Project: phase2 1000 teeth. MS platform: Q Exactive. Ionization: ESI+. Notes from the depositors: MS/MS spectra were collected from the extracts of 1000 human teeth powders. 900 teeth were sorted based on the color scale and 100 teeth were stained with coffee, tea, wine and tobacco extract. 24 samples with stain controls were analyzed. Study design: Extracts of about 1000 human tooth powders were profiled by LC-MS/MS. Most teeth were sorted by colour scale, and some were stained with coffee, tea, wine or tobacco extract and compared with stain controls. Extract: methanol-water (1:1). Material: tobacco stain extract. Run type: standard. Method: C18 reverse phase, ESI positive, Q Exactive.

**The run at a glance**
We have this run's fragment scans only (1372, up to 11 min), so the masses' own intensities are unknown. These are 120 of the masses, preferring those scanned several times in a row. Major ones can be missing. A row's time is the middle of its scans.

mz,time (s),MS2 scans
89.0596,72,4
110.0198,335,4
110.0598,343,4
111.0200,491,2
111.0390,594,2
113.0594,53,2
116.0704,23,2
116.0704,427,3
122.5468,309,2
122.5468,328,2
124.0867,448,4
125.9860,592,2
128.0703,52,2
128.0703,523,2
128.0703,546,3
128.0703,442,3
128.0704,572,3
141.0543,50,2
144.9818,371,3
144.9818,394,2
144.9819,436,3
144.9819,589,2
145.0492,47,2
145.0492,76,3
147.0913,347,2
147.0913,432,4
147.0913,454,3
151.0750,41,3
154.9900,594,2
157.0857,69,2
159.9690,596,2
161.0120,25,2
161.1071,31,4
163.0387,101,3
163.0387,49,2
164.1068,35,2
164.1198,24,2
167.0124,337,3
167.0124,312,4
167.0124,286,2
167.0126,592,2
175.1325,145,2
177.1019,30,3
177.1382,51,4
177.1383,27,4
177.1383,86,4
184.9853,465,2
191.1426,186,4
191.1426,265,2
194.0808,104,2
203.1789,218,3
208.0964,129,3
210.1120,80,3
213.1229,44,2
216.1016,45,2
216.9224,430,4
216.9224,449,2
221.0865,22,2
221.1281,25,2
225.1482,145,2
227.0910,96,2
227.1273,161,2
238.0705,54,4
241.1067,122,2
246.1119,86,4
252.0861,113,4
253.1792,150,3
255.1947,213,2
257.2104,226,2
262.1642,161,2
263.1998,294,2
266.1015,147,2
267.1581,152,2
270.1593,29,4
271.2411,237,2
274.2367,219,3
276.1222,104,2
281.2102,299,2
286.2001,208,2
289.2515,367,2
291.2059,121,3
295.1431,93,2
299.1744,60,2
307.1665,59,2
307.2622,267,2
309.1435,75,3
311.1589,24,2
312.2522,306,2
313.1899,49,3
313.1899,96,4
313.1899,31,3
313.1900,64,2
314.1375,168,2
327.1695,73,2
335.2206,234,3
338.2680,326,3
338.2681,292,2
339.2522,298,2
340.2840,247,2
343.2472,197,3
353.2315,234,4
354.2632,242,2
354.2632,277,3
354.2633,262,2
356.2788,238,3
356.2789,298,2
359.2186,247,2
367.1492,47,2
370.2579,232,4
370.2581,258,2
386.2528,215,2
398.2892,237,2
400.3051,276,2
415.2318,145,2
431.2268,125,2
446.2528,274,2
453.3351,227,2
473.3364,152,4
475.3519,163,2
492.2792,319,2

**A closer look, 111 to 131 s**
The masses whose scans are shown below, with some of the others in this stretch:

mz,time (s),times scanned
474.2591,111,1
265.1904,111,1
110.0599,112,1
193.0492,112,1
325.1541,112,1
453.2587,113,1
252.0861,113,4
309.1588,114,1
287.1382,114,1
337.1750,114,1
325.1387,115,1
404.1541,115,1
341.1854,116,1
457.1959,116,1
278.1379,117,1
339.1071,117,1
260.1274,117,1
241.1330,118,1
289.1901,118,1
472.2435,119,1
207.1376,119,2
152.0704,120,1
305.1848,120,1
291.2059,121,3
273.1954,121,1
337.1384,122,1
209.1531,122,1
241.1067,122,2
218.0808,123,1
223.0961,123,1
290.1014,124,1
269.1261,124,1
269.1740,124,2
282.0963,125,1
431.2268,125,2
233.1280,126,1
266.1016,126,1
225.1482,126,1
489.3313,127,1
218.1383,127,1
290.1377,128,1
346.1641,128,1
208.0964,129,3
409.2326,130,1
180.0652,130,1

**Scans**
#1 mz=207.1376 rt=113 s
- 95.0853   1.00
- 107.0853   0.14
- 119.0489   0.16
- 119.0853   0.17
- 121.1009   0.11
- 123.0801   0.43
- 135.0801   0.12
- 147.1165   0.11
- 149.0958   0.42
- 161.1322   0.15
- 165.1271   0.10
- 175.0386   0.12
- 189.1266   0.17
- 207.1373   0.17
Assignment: Ion formula C13H19O2+; adduct and structure open.
Fragment ions:
95.0853 C7H11+
107.0853 C8H11+
119.0489 C8H7O+ (loss of C5H12O)
119.0853 C9H11+ (loss of C4H8O2)
121.1009 C9H13+ (loss of C4H6O2)
123.0801 C8H11O+ (loss of C5H8O)
135.0801 C9H11O+ (loss of C4H8O)
147.1165 C11H15+ (loss of C2H4O2)
149.0958 C10H13O+ (loss of C3H6O)
161.1322 C12H17+ (loss of CH2O2)
165.1271 C11H17O+ (loss of C2H2O)
189.1266 C13H17O+ (loss of H2O)
207.1373 precursor
Ranked candidates for C13H18O2 [M+H]+:
4-Oxo-b-ionone, CC(=O)C=CC1=C(C)C(=O)CCC1(C)C (8%)
3,5,5-trimethyl-4-[(E)-3-oxobut-1-enyl]cyclohex-2-en-1-one, CC(=O)C=CC1C(C)=CC(=O)CC1(C)C (5%)
none of these (87%)

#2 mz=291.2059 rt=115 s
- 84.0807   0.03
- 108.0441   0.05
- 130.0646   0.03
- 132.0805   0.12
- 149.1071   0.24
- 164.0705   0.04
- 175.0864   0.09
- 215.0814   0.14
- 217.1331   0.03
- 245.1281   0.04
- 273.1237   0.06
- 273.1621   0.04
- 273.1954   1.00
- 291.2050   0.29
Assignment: Ion formula C17H27N2O2+; adduct and structure open.
Fragment ions:
108.0441 C6H6NO+
132.0805 C9H10N+
149.1071 C9H13N2+
175.0864 C10H11N2O+
273.1954 C17H25N2O+ (loss of H2O)
291.2050 precursor

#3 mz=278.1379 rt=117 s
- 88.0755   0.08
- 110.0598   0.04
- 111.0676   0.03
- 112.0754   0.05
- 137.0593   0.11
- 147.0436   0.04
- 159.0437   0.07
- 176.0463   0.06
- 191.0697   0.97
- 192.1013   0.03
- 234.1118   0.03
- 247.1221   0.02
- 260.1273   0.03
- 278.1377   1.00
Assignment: Ion formula C15H20NO4+; adduct and structure open.
Fragment ions:
88.0755 C4H10NO+
110.0598 C6H8NO+
112.0754 C6H10NO+
137.0593 C8H9O2+
147.0436 C9H7O2+
159.0437 C10H7O2+
191.0697 C11H11O3+ (loss of C4H9NO)
278.1377 precursor

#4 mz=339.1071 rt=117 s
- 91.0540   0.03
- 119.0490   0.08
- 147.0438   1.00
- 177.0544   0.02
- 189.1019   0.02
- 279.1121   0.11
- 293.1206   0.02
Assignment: [M+H]+ of C16H18O8; a weak lead is 4-P-Coumaroylquinic acid, O=C(C=Cc1ccc(O)cc1)OC1C(O)CC(O)(C(=O)O)CC1O or something close to it.
Fragment ions:
119.0490 C8H7O+
147.0438 C9H7O2+

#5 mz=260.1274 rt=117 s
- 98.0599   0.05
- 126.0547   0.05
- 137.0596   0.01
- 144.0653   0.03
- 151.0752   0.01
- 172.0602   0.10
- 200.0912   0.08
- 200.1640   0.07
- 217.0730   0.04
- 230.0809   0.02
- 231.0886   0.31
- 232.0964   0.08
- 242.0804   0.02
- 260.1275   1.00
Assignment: C15H18NO3+; most likely C15H17NO3 as [M+H]+. No structure assigned.
Fragment ions:
98.0599 C5H8NO+
126.0547 C6H8NO2+
144.0653 C6H10NO3+
151.0752 C9H11O2+
217.0730 C12H11NO3+•
230.0809 C13H12NO3+ (loss of C2H6)
231.0886 C13H13NO3+•
232.0964 C13H14NO3+ (loss of C2H4)
260.1275 precursor
Ranked candidates for C15H17NO3 [M+H]+:
3-acetyl-7-(diethylamino)-2H-chromen-2-one, CCN(CC)c1ccc2cc(C(C)=O)c(=O)oc2c1 (21%)
none of these (79%)

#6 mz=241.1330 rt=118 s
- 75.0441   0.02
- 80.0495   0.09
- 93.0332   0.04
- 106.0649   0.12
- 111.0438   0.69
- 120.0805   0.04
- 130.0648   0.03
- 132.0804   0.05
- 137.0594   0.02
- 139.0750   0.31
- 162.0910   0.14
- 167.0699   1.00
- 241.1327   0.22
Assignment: Ion formula probably C15H17N2O+. May be an in-source fragment. Some main peaks are unassigned, so the spectrum may be mixed.

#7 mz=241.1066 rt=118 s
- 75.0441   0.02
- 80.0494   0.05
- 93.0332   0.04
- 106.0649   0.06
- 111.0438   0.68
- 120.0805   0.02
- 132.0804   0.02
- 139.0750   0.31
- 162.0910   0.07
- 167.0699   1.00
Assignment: C12H17O5+; most likely C12H16O5 as [M+H]+. No structure assigned.
Fragment ions:
93.0332 C6H5O+
111.0438 C6H7O2+
139.0750 C8H11O2+
167.0699 C9H11O3+ (loss of C3H6O2)
Ranked candidates for C12H16O5 [M+H]+:
CCOc1cc(C2OCC(CO)O2)ccc1O (in silico) (18%)
none of these (82%)

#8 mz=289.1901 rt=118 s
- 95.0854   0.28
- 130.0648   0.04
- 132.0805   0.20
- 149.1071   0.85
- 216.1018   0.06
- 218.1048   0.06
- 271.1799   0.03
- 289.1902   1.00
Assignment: C17H25N2O2+; most likely C17H24N2O2 as [M+H]+. No structure assigned. Likely class: Pyridines and derivatives.
Fragment ions:
95.0854 C7H11+
130.0648 C9H8N+
132.0805 C9H10N+
149.1071 C9H13N2+
216.1018 C13H14NO2+ (loss of C4H11N)
289.1902 precursor

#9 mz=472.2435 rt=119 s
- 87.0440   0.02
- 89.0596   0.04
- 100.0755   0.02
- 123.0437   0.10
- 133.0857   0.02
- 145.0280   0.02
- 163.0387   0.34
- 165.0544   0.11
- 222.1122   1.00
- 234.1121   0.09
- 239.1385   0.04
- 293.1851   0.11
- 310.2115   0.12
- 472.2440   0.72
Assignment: [M+H]+ of C25H33N3O6; best candidate, uncertain: O=C(C=Cc1ccc(O)c(O)c1)NCCCCNCCCNC(=O)CCc1ccc(O)c(O)c1. Likely class: Phenols.
Fragment ions:
123.0437 C7H7O2+
163.0387 C9H7O3+
165.0544 C9H9O3+
222.1122 C12H16NO3+
234.1121 C13H16NO3+
239.1385 C12H19N2O3+
293.1851 C16H25N2O3+
310.2115 C16H28N3O3+
472.2440 precursor
Ranked candidates for C25H33N3O6 [M+H]+:
O=C(C=Cc1ccc(O)c(O)c1)NCCCCNCCCNC(=O)CCc1ccc(O)c(O)c1 (56%)
none of these (44%)

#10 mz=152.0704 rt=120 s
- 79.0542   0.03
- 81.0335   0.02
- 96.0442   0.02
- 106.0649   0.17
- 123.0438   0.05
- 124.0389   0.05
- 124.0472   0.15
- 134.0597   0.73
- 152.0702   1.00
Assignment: C8H10NO2+; most likely C8H9NO2 as [M+H]+. No structure assigned.
Fragment ions:
79.0542 C6H7+ (loss of C2H3NO2)
106.0649 C7H8N+ (loss of CH2O2)
123.0438 C7H7O2+ (loss of CH3N)
124.0389 C6H6NO2+ (loss of C2H4)
134.0597 C8H8NO+ (loss of H2O)
152.0702 precursor

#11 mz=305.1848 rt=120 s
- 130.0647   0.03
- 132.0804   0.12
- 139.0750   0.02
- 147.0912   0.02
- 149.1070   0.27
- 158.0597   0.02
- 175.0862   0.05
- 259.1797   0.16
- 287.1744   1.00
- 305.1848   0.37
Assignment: C17H25N2O3+; most likely C17H24N2O3 as [M+H]+. No structure assigned.
Fragment ions:
132.0804 C9H10N+
149.1070 C9H13N2+
175.0862 C10H11N2O+
259.1797 C16H23N2O+ (loss of CH2O2)
287.1744 C17H23N2O2+ (loss of H2O)
305.1848 precursor
Ranked candidates for C17H24N2O3 [M+H]+:
O=C(O)CCCCCCC(=O)N1CCCC1c1cccnc1 (in silico) (17%)
CC(CCCCC(=O)N1CCCC1c1cccnc1)C(=O)O (in silico) (4%)
none of these (79%)

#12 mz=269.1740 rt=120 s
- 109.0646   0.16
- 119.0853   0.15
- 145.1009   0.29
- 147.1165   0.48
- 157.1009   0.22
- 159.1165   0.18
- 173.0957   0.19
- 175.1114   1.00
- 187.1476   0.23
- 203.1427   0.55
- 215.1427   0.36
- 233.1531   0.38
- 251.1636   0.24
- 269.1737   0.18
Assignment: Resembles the [M+H]+ spectrum of Verrucarol (CC1=CC2OC3CC(O)C(C)(C2(CO)CC1)C31CO1, m/z 267.1591); the precursor differs by +H2. That gives C15H24O4 ([M+H]+). Likely change: two more hydrogens (a reduced form). The link is tentative.
Fragment ions:
109.0646 C7H9O+
119.0853 C9H11+
145.1009 C11H13+
147.1165 C11H15+
157.1009 C12H13+
159.1165 C12H15+
173.0957 C12H13O+
175.1114 C12H15O+
187.1476 C14H19+
203.1427 C14H19O+
215.1427 C15H19O+ (loss of 3 H2O)
233.1531 C15H21O2+ (loss of 2 H2O)
251.1636 C15H23O3+ (loss of H2O)
269.1737 precursor

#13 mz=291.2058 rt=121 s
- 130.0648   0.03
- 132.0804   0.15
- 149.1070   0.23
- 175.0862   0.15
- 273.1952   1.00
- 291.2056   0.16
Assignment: C17H27N2O2+; most likely C17H26N2O2 as [M+H]+. No structure assigned. Likely class: Pyridines and derivatives.
Fragment ions:
132.0804 C9H10N+
149.1070 C9H13N2+
175.0862 C10H11N2O+
273.1952 C17H25N2O+ (loss of H2O)
291.2056 precursor

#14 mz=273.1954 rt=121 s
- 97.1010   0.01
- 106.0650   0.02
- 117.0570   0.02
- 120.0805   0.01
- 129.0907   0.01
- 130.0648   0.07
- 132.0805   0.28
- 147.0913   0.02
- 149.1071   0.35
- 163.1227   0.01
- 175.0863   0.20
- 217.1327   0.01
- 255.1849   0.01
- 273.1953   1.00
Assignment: Comes out with scan 13, and together they fit one molecule, C17H26N2O2, as [M+H]+ there and [M+H-H2O]+ here. So this ion is probably C17H25N2O+.
Fragment ions:
106.0650 C7H8N+
130.0648 C9H8N+
132.0805 C9H10N+
147.0913 C9H11N2+
149.1071 C9H13N2+
175.0863 C10H11N2O+ (loss of C7H14)
273.1953 precursor

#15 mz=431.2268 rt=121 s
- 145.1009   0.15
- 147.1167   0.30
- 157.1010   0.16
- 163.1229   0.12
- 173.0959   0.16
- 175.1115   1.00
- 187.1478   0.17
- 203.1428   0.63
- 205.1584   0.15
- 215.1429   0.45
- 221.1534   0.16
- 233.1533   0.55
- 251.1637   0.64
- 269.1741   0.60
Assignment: C21H35O9+; most likely C21H34O9 as [M+H]+. No structure assigned. Likely class: Prenol lipids.
Fragment ions:
145.1009 C11H13+
147.1167 C11H15+
157.1010 C12H13+
173.0959 C12H13O+
175.1115 C12H15O+
187.1478 C14H19+
203.1428 C14H19O+
205.1584 C14H21O+
215.1429 C15H19O+
221.1534 C14H21O2+
233.1533 C15H21O2+
251.1637 C15H23O3+
269.1741 C15H25O4+

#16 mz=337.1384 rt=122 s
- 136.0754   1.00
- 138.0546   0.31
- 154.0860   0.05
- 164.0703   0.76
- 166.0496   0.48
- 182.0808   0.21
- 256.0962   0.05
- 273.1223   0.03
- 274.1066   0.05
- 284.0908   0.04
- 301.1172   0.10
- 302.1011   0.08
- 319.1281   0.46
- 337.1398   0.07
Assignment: Ion formula C16H21N2O6+; adduct and structure open.
Fragment ions:
136.0754 C8H10NO+
138.0546 C7H8NO2+
154.0860 C8H12NO2+
164.0703 C9H10NO2+
166.0496 C8H8NO3+
182.0808 C9H12NO3+
256.0962 C15H14NO3+
274.1066 C15H16NO4+ (loss of CH5NO2)
284.0908 C16H14NO4+ (loss of 2 H2O + NH3)
301.1172 C16H17N2O4+ (loss of 2 H2O)
302.1011 C16H16NO5+ (loss of H2O + NH3)
319.1281 C16H19N2O5+ (loss of H2O)
337.1398 precursor

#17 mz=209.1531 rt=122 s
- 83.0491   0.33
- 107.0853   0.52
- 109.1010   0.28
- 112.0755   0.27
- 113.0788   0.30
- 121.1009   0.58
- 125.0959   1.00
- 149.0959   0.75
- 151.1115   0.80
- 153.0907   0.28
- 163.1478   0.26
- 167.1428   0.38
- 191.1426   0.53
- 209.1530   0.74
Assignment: Formula only (level 4): ion C13H21O2+; adduct uncertain.
Fragment ions:
83.0491 C5H7O+
107.0853 C8H11+
109.1010 C8H13+
121.1009 C9H13+ (loss of C4H8O2)
125.0959 C8H13O+ (loss of C5H8O)
149.0959 C10H13O+ (loss of C3H8O)
151.1115 C10H15O+ (loss of C3H6O)
153.0907 C9H13O2+ (loss of C4H8)
163.1478 C12H19+ (loss of CH2O2)
167.1428 C11H19O+ (loss of C2H2O)
191.1426 C13H19O+ (loss of H2O)
209.1530 precursor

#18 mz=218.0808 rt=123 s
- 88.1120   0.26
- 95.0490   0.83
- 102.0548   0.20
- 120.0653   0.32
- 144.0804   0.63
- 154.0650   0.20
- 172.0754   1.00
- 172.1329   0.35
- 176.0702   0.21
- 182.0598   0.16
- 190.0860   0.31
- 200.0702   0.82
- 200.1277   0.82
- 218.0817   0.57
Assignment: Ion formula C12H12NO3+; adduct and structure open.
Fragment ions:
95.0490 C6H7O+
102.0548 C4H8NO2+
144.0804 C10H10N+ (loss of C2H2O3)
154.0650 C11H8N+ (loss of CH2O2 + H2O)
172.0754 C11H10NO+ (loss of CH2O2)
176.0702 C10H10NO2+ (loss of C2H2O)
182.0598 C12H8NO+ (loss of 2 H2O)
190.0860 C11H12NO2+ (loss of CO)
200.0702 C12H10NO2+ (loss of H2O)
218.0817 precursor

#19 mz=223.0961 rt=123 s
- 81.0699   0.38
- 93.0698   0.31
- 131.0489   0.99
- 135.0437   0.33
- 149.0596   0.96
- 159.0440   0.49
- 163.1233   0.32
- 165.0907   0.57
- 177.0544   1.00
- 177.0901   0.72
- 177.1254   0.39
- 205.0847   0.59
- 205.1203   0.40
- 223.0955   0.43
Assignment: Ion formula C12H15O4+; adduct and structure open.
Fragment ions:
81.0699 C6H9+
93.0698 C7H9+
131.0489 C9H7O+ (loss of C3H8O3)
135.0437 C8H7O2+ (loss of C4H8O2)
149.0596 C9H9O2+ (loss of C3H6O2)
159.0440 C10H7O2+
165.0907 C10H13O2+ (loss of C2H2O2)
177.0544 C10H9O3+ (loss of C2H6O)
177.0901 C11H13O2+ (loss of CH2O2)
205.0847 C12H13O3+ (loss of H2O)
223.0955 precursor

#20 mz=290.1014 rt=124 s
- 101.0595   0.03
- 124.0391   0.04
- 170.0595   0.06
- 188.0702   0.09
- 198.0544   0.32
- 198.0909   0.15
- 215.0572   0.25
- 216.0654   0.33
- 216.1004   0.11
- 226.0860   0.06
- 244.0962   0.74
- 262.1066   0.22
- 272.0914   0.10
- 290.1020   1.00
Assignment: C15H16NO5+; most likely C15H15NO5 as [M+H]+. No structure assigned.
Fragment ions:
101.0595 C5H9O2+
124.0391 C6H6NO2+
170.0595 C11H8NO+
188.0702 C11H10NO2+
198.0544 C12H8NO2+ (loss of C3H8O3)
198.0909 C13H12NO+ (loss of C2H4O4)
215.0572 C12H9NO3+•
216.0654 C12H10NO3+ (loss of C3H6O2)
226.0860 C14H12NO2+ (loss of CH2O2 + H2O)
244.0962 C14H14NO3+ (loss of CH2O2)
262.1066 C14H16NO4+ (loss of CO)
272.0914 C15H14NO4+ (loss of H2O)
290.1020 precursor

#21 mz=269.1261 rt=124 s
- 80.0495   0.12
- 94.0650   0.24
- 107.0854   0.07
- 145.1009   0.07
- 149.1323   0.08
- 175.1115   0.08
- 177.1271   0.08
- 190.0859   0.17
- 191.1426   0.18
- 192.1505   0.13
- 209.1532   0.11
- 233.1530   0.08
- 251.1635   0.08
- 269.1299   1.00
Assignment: Low-mass fragments fit 149.1323 C11H17+, 145.1009 C11H13+, 107.0854 C8H11+, 94.0650 C6H8N+, 80.0495 C5H6N+.

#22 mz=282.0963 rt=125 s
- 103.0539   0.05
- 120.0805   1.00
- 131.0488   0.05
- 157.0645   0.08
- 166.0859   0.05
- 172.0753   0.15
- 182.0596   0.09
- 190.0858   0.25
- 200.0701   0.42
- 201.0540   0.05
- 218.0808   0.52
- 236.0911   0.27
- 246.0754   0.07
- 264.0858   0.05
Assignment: C13H16NO6+; most likely C13H15NO6 as [M+H]+. No structure assigned. Likely class: Carboxylic acids and derivatives.
Fragment ions:
103.0539 C8H7+
120.0805 C8H10N+
131.0488 C9H7O+
157.0645 C11H9O+
166.0859 C9H12NO2+
172.0753 C11H10NO+
182.0596 C12H8NO+
190.0858 C11H12NO2+ (loss of C2H4O4)
200.0701 C12H10NO2+
201.0540 C12H9O3+
218.0808 C12H12NO3+ (loss of CH2O2 + H2O)
236.0911 C12H14NO4+ (loss of CH2O2)
246.0754 C13H12NO4+ (loss of 2 H2O)
264.0858 C13H14NO5+ (loss of H2O)
Ranked candidates for C13H15NO6 [M+H]+:
O=C(O)CC(O)C(=O)NC(Cc1ccccc1)C(=O)O (in silico) (15%)
O=C(CC(O)C(=O)O)NC(Cc1ccccc1)C(=O)O (in silico) (7%)
none of these (78%)

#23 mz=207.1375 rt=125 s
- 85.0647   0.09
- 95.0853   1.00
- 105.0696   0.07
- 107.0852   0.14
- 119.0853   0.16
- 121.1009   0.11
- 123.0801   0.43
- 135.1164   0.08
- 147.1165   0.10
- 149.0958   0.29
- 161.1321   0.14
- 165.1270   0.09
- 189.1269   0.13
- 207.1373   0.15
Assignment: Ion formula C13H19O2+; adduct and structure open.
Fragment ions:
85.0647 C5H9O+
95.0853 C7H11+
105.0696 C8H9+
107.0852 C8H11+
119.0853 C9H11+ (loss of C4H8O2)
121.1009 C9H13+ (loss of C4H6O2)
123.0801 C8H11O+ (loss of C5H8O)
135.1164 C10H15+ (loss of C3H4O2)
147.1165 C11H15+ (loss of C2H4O2)
149.0958 C10H13O+ (loss of C3H6O)
161.1321 C12H17+ (loss of CH2O2)
165.1270 C11H17O+ (loss of C2H2O)
189.1269 C13H17O+ (loss of H2O)
207.1373 precursor

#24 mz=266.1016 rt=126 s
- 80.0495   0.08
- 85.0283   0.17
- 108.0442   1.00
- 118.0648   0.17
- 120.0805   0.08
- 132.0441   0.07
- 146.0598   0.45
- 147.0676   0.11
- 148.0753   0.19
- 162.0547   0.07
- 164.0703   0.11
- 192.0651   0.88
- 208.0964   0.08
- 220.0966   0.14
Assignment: C13H16NO5+; most likely C13H15NO5 as [M+H]+. No structure assigned.
Fragment ions:
80.0495 C5H6N+
85.0283 C4H5O2+
108.0442 C6H6NO+
118.0648 C8H8N+
120.0805 C8H10N+
132.0441 C8H6NO+
146.0598 C9H8NO+
147.0676 C9H9NO+•
148.0753 C9H10NO+
162.0547 C9H8NO2+
164.0703 C9H10NO2+
192.0651 C10H10NO3+ (loss of C3H6O2)
208.0964 C11H14NO3+ (loss of C2H2O2)
220.0966 C12H14NO3+ (loss of CH2O2)

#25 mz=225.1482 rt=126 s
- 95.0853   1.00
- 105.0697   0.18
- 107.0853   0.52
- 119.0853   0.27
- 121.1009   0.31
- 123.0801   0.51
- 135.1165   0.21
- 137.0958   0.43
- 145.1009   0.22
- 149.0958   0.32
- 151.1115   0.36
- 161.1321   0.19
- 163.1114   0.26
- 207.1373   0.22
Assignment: C13H21O3+; most likely C13H20O3 as [M+H]+. No structure assigned.
Fragment ions:
95.0853 C7H11+
105.0697 C8H9+
107.0853 C8H11+
119.0853 C9H11+
121.1009 C9H13+
123.0801 C8H11O+
135.1165 C10H15+ (loss of C3H6O3)
137.0958 C9H13O+ (loss of C4H8O2)
145.1009 C11H13+
149.0958 C10H13O+ (loss of C3H8O2)
151.1115 C10H15O+ (loss of C3H6O2)
161.1321 C12H17+ (loss of CH2O2 + H2O)
163.1114 C11H15O+ (loss of C2H6O2)
207.1373 C13H19O2+ (loss of H2O)

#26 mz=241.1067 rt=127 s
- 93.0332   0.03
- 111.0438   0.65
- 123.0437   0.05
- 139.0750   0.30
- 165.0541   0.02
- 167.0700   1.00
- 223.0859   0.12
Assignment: C12H17O5+; most likely C12H16O5 as [M+H]+. No structure assigned.
Fragment ions:
111.0438 C6H7O2+
123.0437 C7H7O2+
139.0750 C8H11O2+
167.0700 C9H11O3+ (loss of C3H6O2)
Ranked candidates for C12H16O5 [M+H]+:
CCOc1cc(C2OCC(CO)O2)ccc1O (in silico) (18%)
none of these (82%)

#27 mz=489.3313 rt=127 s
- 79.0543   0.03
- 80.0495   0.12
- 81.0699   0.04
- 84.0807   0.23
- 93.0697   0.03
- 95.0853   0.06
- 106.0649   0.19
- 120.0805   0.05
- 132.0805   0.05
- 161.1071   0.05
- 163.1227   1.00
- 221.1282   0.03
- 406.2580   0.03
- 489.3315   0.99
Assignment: Ion formula probably C28H45N2O5+.
Fragment ions:
80.0495 C5H6N+
84.0807 C5H10N+
95.0853 C7H11+
106.0649 C7H8N+
120.0805 C8H10N+
132.0805 C9H10N+
161.1071 C10H13N2+
163.1227 C10H15N2+
489.3315 precursor

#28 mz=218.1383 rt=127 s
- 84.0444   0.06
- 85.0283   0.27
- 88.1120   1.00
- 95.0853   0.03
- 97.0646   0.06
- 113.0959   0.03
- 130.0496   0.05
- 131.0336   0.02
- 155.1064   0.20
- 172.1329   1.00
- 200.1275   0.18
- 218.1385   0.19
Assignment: Ion formula C10H20NO4+; adduct and structure open.
Fragment ions:
84.0444 C4H6NO+
85.0283 C4H5O2+
88.1120 C5H14N+
97.0646 C6H9O+
130.0496 C5H8NO3+ (loss of C5H12O)
155.1064 C9H15O2+ (loss of CH5NO2)
172.1329 C9H18NO2+ (loss of CH2O2)
200.1275 C10H18NO3+ (loss of H2O)
218.1385 precursor

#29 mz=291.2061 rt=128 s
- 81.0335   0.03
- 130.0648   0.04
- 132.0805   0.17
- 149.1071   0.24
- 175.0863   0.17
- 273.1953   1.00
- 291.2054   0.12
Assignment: C17H27N2O2+; most likely C17H26N2O2 as [M+H]+. No structure assigned. Likely class: Pyridines and derivatives.
Fragment ions:
132.0805 C9H10N+
149.1071 C9H13N2+
175.0863 C10H11N2O+
273.1953 C17H25N2O+ (loss of H2O)
291.2054 precursor

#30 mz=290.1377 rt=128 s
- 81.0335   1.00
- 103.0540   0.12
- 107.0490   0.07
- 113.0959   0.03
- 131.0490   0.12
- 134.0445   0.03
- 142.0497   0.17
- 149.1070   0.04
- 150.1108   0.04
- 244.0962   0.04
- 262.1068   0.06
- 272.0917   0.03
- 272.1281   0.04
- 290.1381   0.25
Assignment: Ion formula C16H20NO4+; adduct and structure open.
Fragment ions:
81.0335 C5H5O+
103.0540 C8H7+
107.0490 C7H7O+
131.0490 C9H7O+
142.0497 C6H8NO3+
262.1068 C14H16NO4+ (loss of C2H4)
290.1381 precursor

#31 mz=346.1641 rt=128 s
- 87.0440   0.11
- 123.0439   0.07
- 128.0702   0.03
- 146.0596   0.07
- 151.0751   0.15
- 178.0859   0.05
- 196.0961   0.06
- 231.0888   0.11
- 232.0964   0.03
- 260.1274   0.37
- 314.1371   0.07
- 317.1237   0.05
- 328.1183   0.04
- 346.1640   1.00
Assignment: C19H24NO5+; most likely C19H23NO5 as [M+H]+. No structure assigned.
Fragment ions:
87.0440 C4H7O2+
123.0439 C7H7O2+
128.0702 C6H10NO2+
146.0596 C9H8NO+
151.0751 C9H11O2+
178.0859 C10H12NO2+
196.0961 C10H14NO3+
231.0888 C13H13NO3+•
232.0964 C13H14NO3+
260.1274 C15H18NO3+ (loss of C4H6O2)
314.1371 C18H20NO4+ (loss of CH4O)
346.1640 precursor

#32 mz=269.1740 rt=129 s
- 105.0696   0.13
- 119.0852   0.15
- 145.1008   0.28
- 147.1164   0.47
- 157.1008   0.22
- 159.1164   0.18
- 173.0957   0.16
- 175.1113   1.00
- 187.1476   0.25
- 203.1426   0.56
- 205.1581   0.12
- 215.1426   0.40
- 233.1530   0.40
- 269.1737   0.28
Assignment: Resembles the [M+H]+ spectrum of Verrucarol (CC1=CC2OC3CC(O)C(C)(C2(CO)CC1)C31CO1, m/z 267.1591); the precursor differs by +H2. That gives C15H24O4 ([M+H]+). Likely change: two more hydrogens (a reduced form). The link is tentative.
Fragment ions:
105.0696 C8H9+
119.0852 C9H11+
145.1008 C11H13+
147.1164 C11H15+
157.1008 C12H13+
159.1164 C12H15+
173.0957 C12H13O+
175.1113 C12H15O+
187.1476 C14H19+
203.1426 C14H19O+
205.1581 C14H21O+ (loss of CH2O2 + H2O)
215.1426 C15H19O+ (loss of 3 H2O)
233.1530 C15H21O2+ (loss of 2 H2O)
269.1737 precursor

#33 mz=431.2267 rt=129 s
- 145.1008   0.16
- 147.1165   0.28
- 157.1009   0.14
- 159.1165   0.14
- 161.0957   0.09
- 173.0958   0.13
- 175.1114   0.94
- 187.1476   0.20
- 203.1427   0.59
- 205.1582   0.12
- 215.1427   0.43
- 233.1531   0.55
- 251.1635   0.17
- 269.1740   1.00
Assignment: C21H35O9+; most likely C21H34O9 as [M+H]+. No structure assigned.
Fragment ions:
145.1008 C11H13+
147.1165 C11H15+
157.1009 C12H13+
159.1165 C12H15+
161.0957 C11H13O+
173.0958 C12H13O+
175.1114 C12H15O+
187.1476 C14H19+
203.1427 C14H19O+
205.1582 C14H21O+
215.1427 C15H19O+
233.1531 C15H21O2+
251.1635 C15H23O3+
269.1740 C15H25O4+

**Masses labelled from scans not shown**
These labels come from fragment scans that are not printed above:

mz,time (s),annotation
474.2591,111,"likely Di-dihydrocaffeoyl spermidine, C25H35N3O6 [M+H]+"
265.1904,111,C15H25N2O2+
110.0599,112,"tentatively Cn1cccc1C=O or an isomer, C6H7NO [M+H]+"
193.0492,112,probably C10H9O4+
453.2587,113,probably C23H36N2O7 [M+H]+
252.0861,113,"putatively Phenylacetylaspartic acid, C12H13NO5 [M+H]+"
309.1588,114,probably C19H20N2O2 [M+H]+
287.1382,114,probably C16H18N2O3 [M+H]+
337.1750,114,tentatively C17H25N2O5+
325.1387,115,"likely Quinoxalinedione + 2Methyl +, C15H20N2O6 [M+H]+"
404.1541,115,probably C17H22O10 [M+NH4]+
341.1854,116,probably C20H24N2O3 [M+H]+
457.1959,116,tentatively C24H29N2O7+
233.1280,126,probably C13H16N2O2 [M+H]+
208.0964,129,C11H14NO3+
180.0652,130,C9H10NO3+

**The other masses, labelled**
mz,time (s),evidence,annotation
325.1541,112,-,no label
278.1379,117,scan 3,C15H20NO4+
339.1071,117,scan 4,"tentatively 4-P-Coumaroylquinic acid or an isomer, C16H18O8 [M+H]+"
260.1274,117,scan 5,probably C15H17NO3 [M+H]+
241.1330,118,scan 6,tentatively C15H17N2O+ (the spectrum may be mixed)
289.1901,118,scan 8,probably C17H24N2O2 [M+H]+
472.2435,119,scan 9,"tentatively O=C(C=Cc1ccc(O)c(O)c1)NCCCCNCCCNC(=O)CCc1ccc(O)c(O)c1, C25H33N3O6 [M+H]+"
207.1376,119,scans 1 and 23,C13H19O2+
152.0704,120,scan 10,probably C8H9NO2 [M+H]+
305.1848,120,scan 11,probably C17H24N2O3 [M+H]+
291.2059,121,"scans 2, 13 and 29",probably C17H26N2O2 [M+H]+
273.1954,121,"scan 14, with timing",probably [M+H-H2O]+ of the molecule that gives 291.2059 (C17H26N2O2)
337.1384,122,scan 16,C16H21N2O6+
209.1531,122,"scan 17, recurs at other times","C13H21O2+ (perhaps background, or a peak's tail)"
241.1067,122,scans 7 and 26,probably C12H16O5 [M+H]+
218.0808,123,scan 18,C12H12NO3+
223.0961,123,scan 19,C12H15O4+
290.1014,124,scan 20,probably C15H15NO5 [M+H]+
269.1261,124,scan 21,no label
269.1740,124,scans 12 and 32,probably C15H24O4 [M+H]+
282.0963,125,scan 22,probably C13H15NO6 [M+H]+
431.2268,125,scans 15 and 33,probably C21H34O9 [M+H]+
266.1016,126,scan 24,probably C13H15NO5 [M+H]+
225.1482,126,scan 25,probably C13H20O3 [M+H]+
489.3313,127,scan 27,tentatively C28H45N2O5+
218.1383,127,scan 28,C10H20NO4+
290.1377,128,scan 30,C16H20NO4+
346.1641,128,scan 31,probably C19H23NO5 [M+H]+
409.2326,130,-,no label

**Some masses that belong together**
- At 121 s, 2 masses probably come from one molecule, C17H26N2O2: 291.2059 [M+H]+ and 273.1954 [M+H-H2O]+.